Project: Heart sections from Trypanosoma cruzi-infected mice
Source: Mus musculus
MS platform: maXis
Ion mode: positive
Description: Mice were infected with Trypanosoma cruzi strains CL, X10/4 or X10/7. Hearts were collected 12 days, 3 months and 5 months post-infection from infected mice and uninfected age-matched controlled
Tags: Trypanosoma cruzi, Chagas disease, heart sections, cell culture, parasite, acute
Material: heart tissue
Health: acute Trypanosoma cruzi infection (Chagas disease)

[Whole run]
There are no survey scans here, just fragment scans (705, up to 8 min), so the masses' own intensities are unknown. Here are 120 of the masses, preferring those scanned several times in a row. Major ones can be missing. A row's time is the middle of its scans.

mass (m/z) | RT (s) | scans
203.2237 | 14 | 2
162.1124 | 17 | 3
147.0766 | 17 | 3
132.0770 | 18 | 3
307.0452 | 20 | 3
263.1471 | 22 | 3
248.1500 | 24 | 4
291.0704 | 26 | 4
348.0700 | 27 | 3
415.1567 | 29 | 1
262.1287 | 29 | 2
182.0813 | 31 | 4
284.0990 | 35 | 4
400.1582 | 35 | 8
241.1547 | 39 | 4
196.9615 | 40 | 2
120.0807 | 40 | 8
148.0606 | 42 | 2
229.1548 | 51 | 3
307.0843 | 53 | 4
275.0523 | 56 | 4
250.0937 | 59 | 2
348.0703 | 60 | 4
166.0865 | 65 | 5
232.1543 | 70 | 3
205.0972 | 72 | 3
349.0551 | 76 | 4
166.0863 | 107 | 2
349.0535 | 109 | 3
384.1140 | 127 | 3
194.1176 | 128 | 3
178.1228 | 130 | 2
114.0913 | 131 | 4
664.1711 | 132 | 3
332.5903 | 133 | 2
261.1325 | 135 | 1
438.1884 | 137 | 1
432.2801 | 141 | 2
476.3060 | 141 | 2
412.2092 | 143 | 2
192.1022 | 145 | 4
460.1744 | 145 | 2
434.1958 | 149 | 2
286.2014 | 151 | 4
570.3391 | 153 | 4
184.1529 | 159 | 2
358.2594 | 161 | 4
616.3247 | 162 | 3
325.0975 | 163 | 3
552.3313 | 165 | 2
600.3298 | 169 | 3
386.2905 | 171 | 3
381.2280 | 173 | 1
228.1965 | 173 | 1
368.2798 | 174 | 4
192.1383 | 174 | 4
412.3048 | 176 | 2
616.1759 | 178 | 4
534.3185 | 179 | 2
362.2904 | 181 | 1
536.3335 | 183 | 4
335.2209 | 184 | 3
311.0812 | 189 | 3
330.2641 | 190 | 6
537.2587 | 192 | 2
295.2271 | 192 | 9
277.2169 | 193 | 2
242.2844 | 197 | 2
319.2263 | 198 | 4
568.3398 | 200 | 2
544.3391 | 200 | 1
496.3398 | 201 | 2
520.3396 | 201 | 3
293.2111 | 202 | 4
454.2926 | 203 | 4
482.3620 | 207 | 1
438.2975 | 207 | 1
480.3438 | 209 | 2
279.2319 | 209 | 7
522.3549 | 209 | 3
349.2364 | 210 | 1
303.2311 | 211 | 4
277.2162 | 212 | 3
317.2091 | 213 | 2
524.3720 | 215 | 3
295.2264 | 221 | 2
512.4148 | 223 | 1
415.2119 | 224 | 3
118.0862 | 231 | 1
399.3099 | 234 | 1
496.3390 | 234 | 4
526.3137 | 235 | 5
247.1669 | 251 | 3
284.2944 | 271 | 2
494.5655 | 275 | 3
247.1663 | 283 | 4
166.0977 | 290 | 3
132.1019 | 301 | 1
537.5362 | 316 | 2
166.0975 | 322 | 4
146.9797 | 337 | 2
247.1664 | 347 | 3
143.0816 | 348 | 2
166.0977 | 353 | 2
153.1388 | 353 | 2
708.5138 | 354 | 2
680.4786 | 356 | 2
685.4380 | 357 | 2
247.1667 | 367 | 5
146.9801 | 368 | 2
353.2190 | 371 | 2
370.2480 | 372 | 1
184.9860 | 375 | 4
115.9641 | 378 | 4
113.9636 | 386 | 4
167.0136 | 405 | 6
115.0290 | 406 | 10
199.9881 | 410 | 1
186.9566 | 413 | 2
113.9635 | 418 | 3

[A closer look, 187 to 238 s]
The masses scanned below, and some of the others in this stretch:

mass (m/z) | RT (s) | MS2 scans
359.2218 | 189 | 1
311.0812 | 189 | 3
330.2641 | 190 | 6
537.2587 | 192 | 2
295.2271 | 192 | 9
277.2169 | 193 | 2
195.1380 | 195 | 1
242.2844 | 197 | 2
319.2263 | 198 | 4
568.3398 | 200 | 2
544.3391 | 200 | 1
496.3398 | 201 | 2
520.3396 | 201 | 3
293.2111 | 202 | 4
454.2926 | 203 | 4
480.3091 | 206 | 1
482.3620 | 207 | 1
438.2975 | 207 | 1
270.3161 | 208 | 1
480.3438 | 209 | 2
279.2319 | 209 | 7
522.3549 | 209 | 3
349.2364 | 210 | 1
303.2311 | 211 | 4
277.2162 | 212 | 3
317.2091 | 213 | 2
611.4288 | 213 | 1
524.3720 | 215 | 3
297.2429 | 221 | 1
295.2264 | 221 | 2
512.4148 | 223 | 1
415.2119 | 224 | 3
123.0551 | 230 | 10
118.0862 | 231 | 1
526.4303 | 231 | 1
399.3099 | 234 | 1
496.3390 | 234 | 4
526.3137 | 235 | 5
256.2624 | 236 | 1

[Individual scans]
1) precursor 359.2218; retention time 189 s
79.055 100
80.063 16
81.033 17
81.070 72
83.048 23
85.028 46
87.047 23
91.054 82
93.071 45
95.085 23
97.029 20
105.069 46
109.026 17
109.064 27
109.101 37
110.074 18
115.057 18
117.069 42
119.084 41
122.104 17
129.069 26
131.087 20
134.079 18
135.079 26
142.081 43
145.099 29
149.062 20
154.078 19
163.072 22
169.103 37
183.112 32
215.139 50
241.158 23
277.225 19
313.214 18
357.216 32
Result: C22H31O4+; most likely C22H30O4 as [M+H]+. No structure assigned.
Possible structures for C22H30O4 [M+H]+ (probability): Canrenoic acid, CC12CCC(=O)C=C1C=CC1C2CCC2(C)C1CCC2(O)CCC(=O)O, p=0.48 | 13-epi-13-J4-NeuroP, CCC1C(=O)C=CC1C=CC(O)CC=CCC=CCC=CCCC(=O)O, p=0.04 | 4-epi-4-A4-NeuroP, CCC=CCC=CCC=CCC1C=CC(=O)C1C=CC(O)CCC(=O)O, p=0.04 | other, p=0.44
Peak assignments: 79.055 C6H7+ | 81.033 C5H5O+ | 81.070 C6H9+ | 83.048 C5H7O+ | 85.028 C4H5O2+ | 91.054 C7H7+ | 93.071 C7H9+ | 95.085 C7H11+ | 97.029 C5H5O2+ | 105.069 C8H9+ | 109.064 C7H9O+ | 109.101 C8H13+ | 117.069 C9H9+ | 119.084 C9H11+ | 129.069 C10H9+ | 131.087 C10H11+ | 135.079 C9H11O+ | 169.103 C13H13+ | 241.158 C17H21O+ | 313.214 C21H29O2+ loss of CH2O2

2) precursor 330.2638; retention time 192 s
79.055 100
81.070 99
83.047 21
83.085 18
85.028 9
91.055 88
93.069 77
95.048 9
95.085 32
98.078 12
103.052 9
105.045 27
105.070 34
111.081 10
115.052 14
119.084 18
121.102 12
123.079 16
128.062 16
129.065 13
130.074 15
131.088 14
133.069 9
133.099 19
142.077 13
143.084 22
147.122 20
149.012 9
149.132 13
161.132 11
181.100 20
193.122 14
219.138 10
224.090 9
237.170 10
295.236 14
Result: Tentative composition C18H36NO4+.
Peak assignments: 79.055 C6H7+ | 81.070 C6H9+ | 83.047 C5H7O+ | 83.085 C6H11+ | 85.028 C4H5O2+ | 91.055 C7H7+ | 93.069 C7H9+ | 95.048 C6H7O+ | 95.085 C7H11+ | 105.070 C8H9+ | 111.081 C7H11O+ | 119.084 C9H11+ | 121.102 C9H13+ | 123.079 C8H11O+ | 143.084 C11H11+ | 149.132 C11H17+ | 161.132 C12H17+

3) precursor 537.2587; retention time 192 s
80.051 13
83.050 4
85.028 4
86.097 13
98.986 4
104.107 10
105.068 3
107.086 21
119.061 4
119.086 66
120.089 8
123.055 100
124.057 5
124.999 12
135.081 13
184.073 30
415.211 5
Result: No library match. No formula scored well. Low-mass fragments fit 119.086 C9H11+, 107.086 C8H11+, 104.107 C5H14NO+, 86.097 C5H12N+, 80.051 C5H6N+.

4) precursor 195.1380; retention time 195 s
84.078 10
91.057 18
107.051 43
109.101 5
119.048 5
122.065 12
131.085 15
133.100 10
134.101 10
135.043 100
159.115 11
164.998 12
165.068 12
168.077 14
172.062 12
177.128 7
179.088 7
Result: Tentative composition C12H19O2+. Much of the strong signal is not assigned to this ion.

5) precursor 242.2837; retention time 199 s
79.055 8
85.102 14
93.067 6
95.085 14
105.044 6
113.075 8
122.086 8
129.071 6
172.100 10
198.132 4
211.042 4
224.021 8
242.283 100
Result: Tentative composition C16H36N+.

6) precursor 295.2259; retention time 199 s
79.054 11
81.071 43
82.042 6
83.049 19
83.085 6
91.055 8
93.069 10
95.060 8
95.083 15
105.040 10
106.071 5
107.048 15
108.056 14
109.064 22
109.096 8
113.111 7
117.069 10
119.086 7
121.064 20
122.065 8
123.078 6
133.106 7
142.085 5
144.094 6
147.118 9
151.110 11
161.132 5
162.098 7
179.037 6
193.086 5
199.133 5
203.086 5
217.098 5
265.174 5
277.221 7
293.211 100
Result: C18H31O3+; most likely C18H30O3 as [M+H]+. No structure assigned.
Possible structures for C18H30O3 [M+H]+ (probability): 8-(5-hexylfuran-2-yl)octanoic acid, CCCCCCc1ccc(CCCCCCCC(=O)O)o1, p=0.07 | colneleic acid, CCCCCC=CC=COC=CCCCCCCC(=O)O, p=0.03 | other, p=0.90
Peak assignments: 79.054 C6H7+ | 81.071 C6H9+ | 83.049 C5H7O+ | 83.085 C6H11+ | 91.055 C7H7+ | 93.069 C7H9+ | 107.048 C7H7O+ | 109.064 C7H9O+ | 117.069 C9H9+ | 119.086 C9H11+ | 121.064 C8H9O+ | 147.118 C11H15+ | 151.110 C10H15O+ | 161.132 C12H17+ | 199.133 C11H19O3+ loss of C7H12

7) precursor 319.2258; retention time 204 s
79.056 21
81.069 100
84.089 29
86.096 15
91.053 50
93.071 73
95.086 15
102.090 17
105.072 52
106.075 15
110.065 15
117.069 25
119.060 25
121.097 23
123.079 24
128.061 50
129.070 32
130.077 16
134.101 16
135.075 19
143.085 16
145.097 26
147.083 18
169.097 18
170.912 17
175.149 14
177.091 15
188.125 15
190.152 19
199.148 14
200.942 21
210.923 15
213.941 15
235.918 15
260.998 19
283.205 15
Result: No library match. No formula scored well. Losses from the precursor: 2 H2O to 283.205. Low-mass fragments fit 95.086 C7H11+, 93.071 C7H9+, 86.096 C5H12N+, 79.056 C6H7+. Possible markers: 86.096 (leucine or isoleucine immonium).

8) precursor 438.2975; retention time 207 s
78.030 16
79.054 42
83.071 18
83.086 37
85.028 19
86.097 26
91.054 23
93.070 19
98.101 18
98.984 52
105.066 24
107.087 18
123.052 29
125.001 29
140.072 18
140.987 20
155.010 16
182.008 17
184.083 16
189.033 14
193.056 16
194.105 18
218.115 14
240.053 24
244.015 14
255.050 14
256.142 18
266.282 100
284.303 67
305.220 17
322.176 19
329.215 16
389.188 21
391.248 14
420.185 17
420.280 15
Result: Probably LPE O-16:1, C21H44NO6P, as [M+H]+. This scan alone may not settle the call.
Peak assignments: 79.054 C6H7+ | 83.086 C6H11+ | 85.028 C4H5O2+ | 86.097 C5H12N+ | 91.054 C7H7+ | 93.070 C7H9+ | 98.984 H4O4P+ | 125.001 C2H6O4P+ | 140.072 C7H10NO2+ | 155.010 C3H8O5P+ | 266.282 C18H36N+ | 322.176 C14H29NO5P+

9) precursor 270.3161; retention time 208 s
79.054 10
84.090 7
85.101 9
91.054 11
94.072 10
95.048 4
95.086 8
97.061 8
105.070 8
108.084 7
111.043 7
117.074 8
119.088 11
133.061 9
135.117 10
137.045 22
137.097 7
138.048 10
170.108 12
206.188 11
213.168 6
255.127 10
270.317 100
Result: Tentative composition C18H40N+. This scan alone may not settle the call.

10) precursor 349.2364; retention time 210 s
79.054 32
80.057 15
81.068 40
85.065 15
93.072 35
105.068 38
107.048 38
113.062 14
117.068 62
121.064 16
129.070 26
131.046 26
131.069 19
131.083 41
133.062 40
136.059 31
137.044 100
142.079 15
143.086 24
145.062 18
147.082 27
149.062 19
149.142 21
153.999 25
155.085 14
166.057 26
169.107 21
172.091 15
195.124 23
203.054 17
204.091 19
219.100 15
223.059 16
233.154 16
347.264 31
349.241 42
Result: Ion formula C21H33O4+; adduct and structure open. This scan alone may not settle the call. Much of the strong signal is not assigned to this ion.

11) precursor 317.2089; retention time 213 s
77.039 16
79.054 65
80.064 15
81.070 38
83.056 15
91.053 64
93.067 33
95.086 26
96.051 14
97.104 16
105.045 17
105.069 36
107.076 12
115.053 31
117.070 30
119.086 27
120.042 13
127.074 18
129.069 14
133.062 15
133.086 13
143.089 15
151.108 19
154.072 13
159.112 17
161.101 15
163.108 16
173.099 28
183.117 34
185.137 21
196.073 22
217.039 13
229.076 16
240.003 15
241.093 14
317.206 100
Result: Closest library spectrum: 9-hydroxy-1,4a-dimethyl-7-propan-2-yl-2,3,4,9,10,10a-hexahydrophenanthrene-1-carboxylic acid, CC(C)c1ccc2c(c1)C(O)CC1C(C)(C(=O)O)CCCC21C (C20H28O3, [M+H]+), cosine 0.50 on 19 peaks; too weak to name it. Candidate ion formulas, none certain: C15H29N2O5+ 0.10. Low-mass fragments fit 119.086 C9H11+, 117.070 C9H9+, 95.086 C7H11+, 81.070 C6H9+, 77.039 C6H5+.

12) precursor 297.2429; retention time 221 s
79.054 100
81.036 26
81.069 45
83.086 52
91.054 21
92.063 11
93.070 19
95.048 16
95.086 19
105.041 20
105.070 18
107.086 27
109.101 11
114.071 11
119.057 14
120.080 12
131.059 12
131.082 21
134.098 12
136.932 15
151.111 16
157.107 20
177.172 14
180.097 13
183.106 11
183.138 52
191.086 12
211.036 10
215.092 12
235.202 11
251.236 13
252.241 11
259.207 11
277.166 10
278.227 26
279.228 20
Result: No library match. Candidate ion formulas, none certain: C18H33O3+ 0.88. Under C18H33O3+: peaks explained: 251.236 C17H31O+, 183.138 C11H19O2+, 151.111 C10H15O+, 109.101 C8H13+, 107.086 C8H11+, 105.070 C8H9+, 95.086 C7H11+, 95.048 C6H7O+, 93.070 C7H9+, 91.054 C7H7+, 83.086 C6H11+, 81.069 C6H9+, 79.054 C6H7+. Losses from the precursor: CH2O2 to 251.236.

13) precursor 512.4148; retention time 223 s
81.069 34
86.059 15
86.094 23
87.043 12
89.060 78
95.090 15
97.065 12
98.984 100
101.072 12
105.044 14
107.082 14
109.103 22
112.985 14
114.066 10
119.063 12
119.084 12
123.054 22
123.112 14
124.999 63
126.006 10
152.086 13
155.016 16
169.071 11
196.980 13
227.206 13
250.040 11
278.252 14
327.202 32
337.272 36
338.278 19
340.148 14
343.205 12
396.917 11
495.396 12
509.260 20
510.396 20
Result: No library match. No formula scored well. Low-mass fragments fit 101.072 C4H9N2O+, 89.060 C4H9O2+, 87.043 C4H7O2+, 86.059 C4H8NO+. Possible markers: 89.060 (polyethylene glycol unit).

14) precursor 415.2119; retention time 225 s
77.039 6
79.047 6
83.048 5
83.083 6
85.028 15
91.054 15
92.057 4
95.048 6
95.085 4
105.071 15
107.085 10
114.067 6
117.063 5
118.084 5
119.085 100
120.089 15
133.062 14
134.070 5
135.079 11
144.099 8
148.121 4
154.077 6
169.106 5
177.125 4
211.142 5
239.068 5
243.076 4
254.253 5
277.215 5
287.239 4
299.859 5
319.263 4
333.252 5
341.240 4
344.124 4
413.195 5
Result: C24H31O6+; most likely C24H30O6 as [M+H]+. No structure assigned.
Possible structures (probability): Dimethyldibenzylidene sorbitol, Cc1ccc(C2OC3COC(c4ccc(C)c(C)c4)OC3C(C(O)CO)O2)cc1C as [M+H]+, p=0.20 | Gelomulide O, CC(=O)OC1CC(OC(C)=O)C2(C)C(CCC34OC3C3=C(C)C(=O)OC3CC42)C1(C)C as [M+H-H2O]+, p=0.07 | other, p=0.73
Peak assignments: 77.039 C6H5+ | 83.048 C5H7O+ | 85.028 C4H5O2+ | 91.054 C7H7+ | 95.048 C6H7O+ | 95.085 C7H11+ | 105.071 C8H9+ | 107.085 C8H11+ | 119.085 C9H11+ | 239.068 C15H11O3+

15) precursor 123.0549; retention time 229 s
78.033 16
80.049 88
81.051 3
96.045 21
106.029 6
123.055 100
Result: [M+H]+ of C6H6N2O, probably Nicotinamide, NC(=O)c1cccnc1.
Possible structures for C6H6N2O [M+H]+ (probability): Nicotinamide, NC(=O)c1cccnc1, p=0.79 | other, p=0.21
Peak assignments: 78.033 C5H4N+ loss of CH3NO | 80.049 C5H6N+ loss of HNCO | 96.045 C5H6NO+ loss of HCN | 106.029 C6H4NO+ loss of NH3 | 123.055 C6H7N2O+ precursor

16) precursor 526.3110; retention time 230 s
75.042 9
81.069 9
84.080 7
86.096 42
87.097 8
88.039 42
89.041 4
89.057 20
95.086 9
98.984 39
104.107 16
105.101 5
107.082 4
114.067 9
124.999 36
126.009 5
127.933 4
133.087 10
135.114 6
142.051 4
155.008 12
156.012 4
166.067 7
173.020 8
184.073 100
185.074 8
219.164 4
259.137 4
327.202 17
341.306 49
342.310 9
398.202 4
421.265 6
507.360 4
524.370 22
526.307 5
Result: A weak lead: PC 16:0;O, C24H48NO9P, [M+H]+.
Peak assignments: 81.069 C6H9+ | 84.080 C5H10N+ | 86.096 C5H12N+ | 88.039 C3H6NO2+ | 95.086 C7H11+ | 98.984 H4O4P+ | 104.107 C5H14NO+ | 124.999 C2H6O4P+ | 133.087 C6H13O3+ | 142.051 C6H8NO3+ | 173.020 C3H10O6P+ | 184.073 C5H15NO4P+ | 341.306 C21H41O3+ | 526.307 C24H49NO9P+ precursor

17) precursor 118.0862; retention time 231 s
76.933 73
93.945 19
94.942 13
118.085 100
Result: Tentative composition C5H12NO2+. This scan alone may not settle the call.

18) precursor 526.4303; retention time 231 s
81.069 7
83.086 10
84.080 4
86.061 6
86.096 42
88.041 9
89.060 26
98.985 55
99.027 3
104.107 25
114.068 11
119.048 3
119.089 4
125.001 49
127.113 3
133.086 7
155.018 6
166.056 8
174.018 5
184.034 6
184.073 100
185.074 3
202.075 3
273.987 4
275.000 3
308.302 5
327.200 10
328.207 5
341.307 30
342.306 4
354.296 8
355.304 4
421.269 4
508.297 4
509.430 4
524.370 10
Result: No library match. No formula scored well. Low-mass fragments fit 104.107 C5H14NO+, 89.060 C4H9O2+, 86.096 C5H12N+, 86.061 C4H8NO+, 83.086 C6H11+. Possible markers: 104.107 (choline), 89.060 (polyethylene glycol unit).

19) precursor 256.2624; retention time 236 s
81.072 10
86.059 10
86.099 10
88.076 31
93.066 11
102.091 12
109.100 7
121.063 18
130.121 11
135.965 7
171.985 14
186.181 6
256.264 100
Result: Ion formula C16H34NO+; adduct and structure open. This scan alone may not settle the call.

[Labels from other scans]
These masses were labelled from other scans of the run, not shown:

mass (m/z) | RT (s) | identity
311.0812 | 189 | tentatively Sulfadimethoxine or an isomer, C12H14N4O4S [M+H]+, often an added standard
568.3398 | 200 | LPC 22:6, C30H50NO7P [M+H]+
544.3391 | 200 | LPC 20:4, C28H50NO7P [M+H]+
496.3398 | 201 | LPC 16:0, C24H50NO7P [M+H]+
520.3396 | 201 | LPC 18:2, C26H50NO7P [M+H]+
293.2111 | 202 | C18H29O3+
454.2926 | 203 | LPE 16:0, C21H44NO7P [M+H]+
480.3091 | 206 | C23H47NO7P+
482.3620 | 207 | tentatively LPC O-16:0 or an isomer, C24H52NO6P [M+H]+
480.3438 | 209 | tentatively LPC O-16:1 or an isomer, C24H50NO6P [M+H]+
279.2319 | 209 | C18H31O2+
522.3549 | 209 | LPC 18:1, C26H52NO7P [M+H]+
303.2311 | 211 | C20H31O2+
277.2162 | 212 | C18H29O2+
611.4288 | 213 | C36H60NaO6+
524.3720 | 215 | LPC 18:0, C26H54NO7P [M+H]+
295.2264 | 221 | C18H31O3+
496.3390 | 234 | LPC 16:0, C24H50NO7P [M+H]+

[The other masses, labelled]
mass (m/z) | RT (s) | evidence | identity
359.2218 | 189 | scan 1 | probably C22H30O4 [M+H]+
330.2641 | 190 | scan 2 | tentatively C18H36NO4+
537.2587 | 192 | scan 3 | not assigned
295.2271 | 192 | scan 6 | probably C18H30O3 [M+H]+
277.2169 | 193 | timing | probably [M+H-H2O]+ of the molecule that gives 295.2271 (C18H30O3)
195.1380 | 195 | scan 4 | tentatively C12H19O2+ (the spectrum may be mixed)
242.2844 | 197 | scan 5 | tentatively C16H36N+
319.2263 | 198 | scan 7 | not assigned
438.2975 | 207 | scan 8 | likely LPE O-16:1, C21H44NO6P [M+H]+
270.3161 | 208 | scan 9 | tentatively C18H40N+
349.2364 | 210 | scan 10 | probably C21H33O4+ (the spectrum may be mixed)
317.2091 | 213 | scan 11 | not assigned
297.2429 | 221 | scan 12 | not assigned
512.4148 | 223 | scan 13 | not assigned
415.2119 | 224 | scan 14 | probably C24H30O6 [M+H]+
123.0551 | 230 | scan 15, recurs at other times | likely Nicotinamide, C6H6N2O [M+H]+ (perhaps background, or a peak's tail)
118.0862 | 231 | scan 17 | tentatively C5H12NO2+
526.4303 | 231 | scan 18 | not assigned
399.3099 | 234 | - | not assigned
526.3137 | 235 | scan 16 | tentatively PC 16:0;O, C24H48NO9P [M+H]+
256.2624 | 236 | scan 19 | probably C16H34NO+

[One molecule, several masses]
- At 192 s, 2 masses probably come from one molecule, C18H30O3: 295.2271 [M+H]+ and 277.2169 [M+H-H2O]+.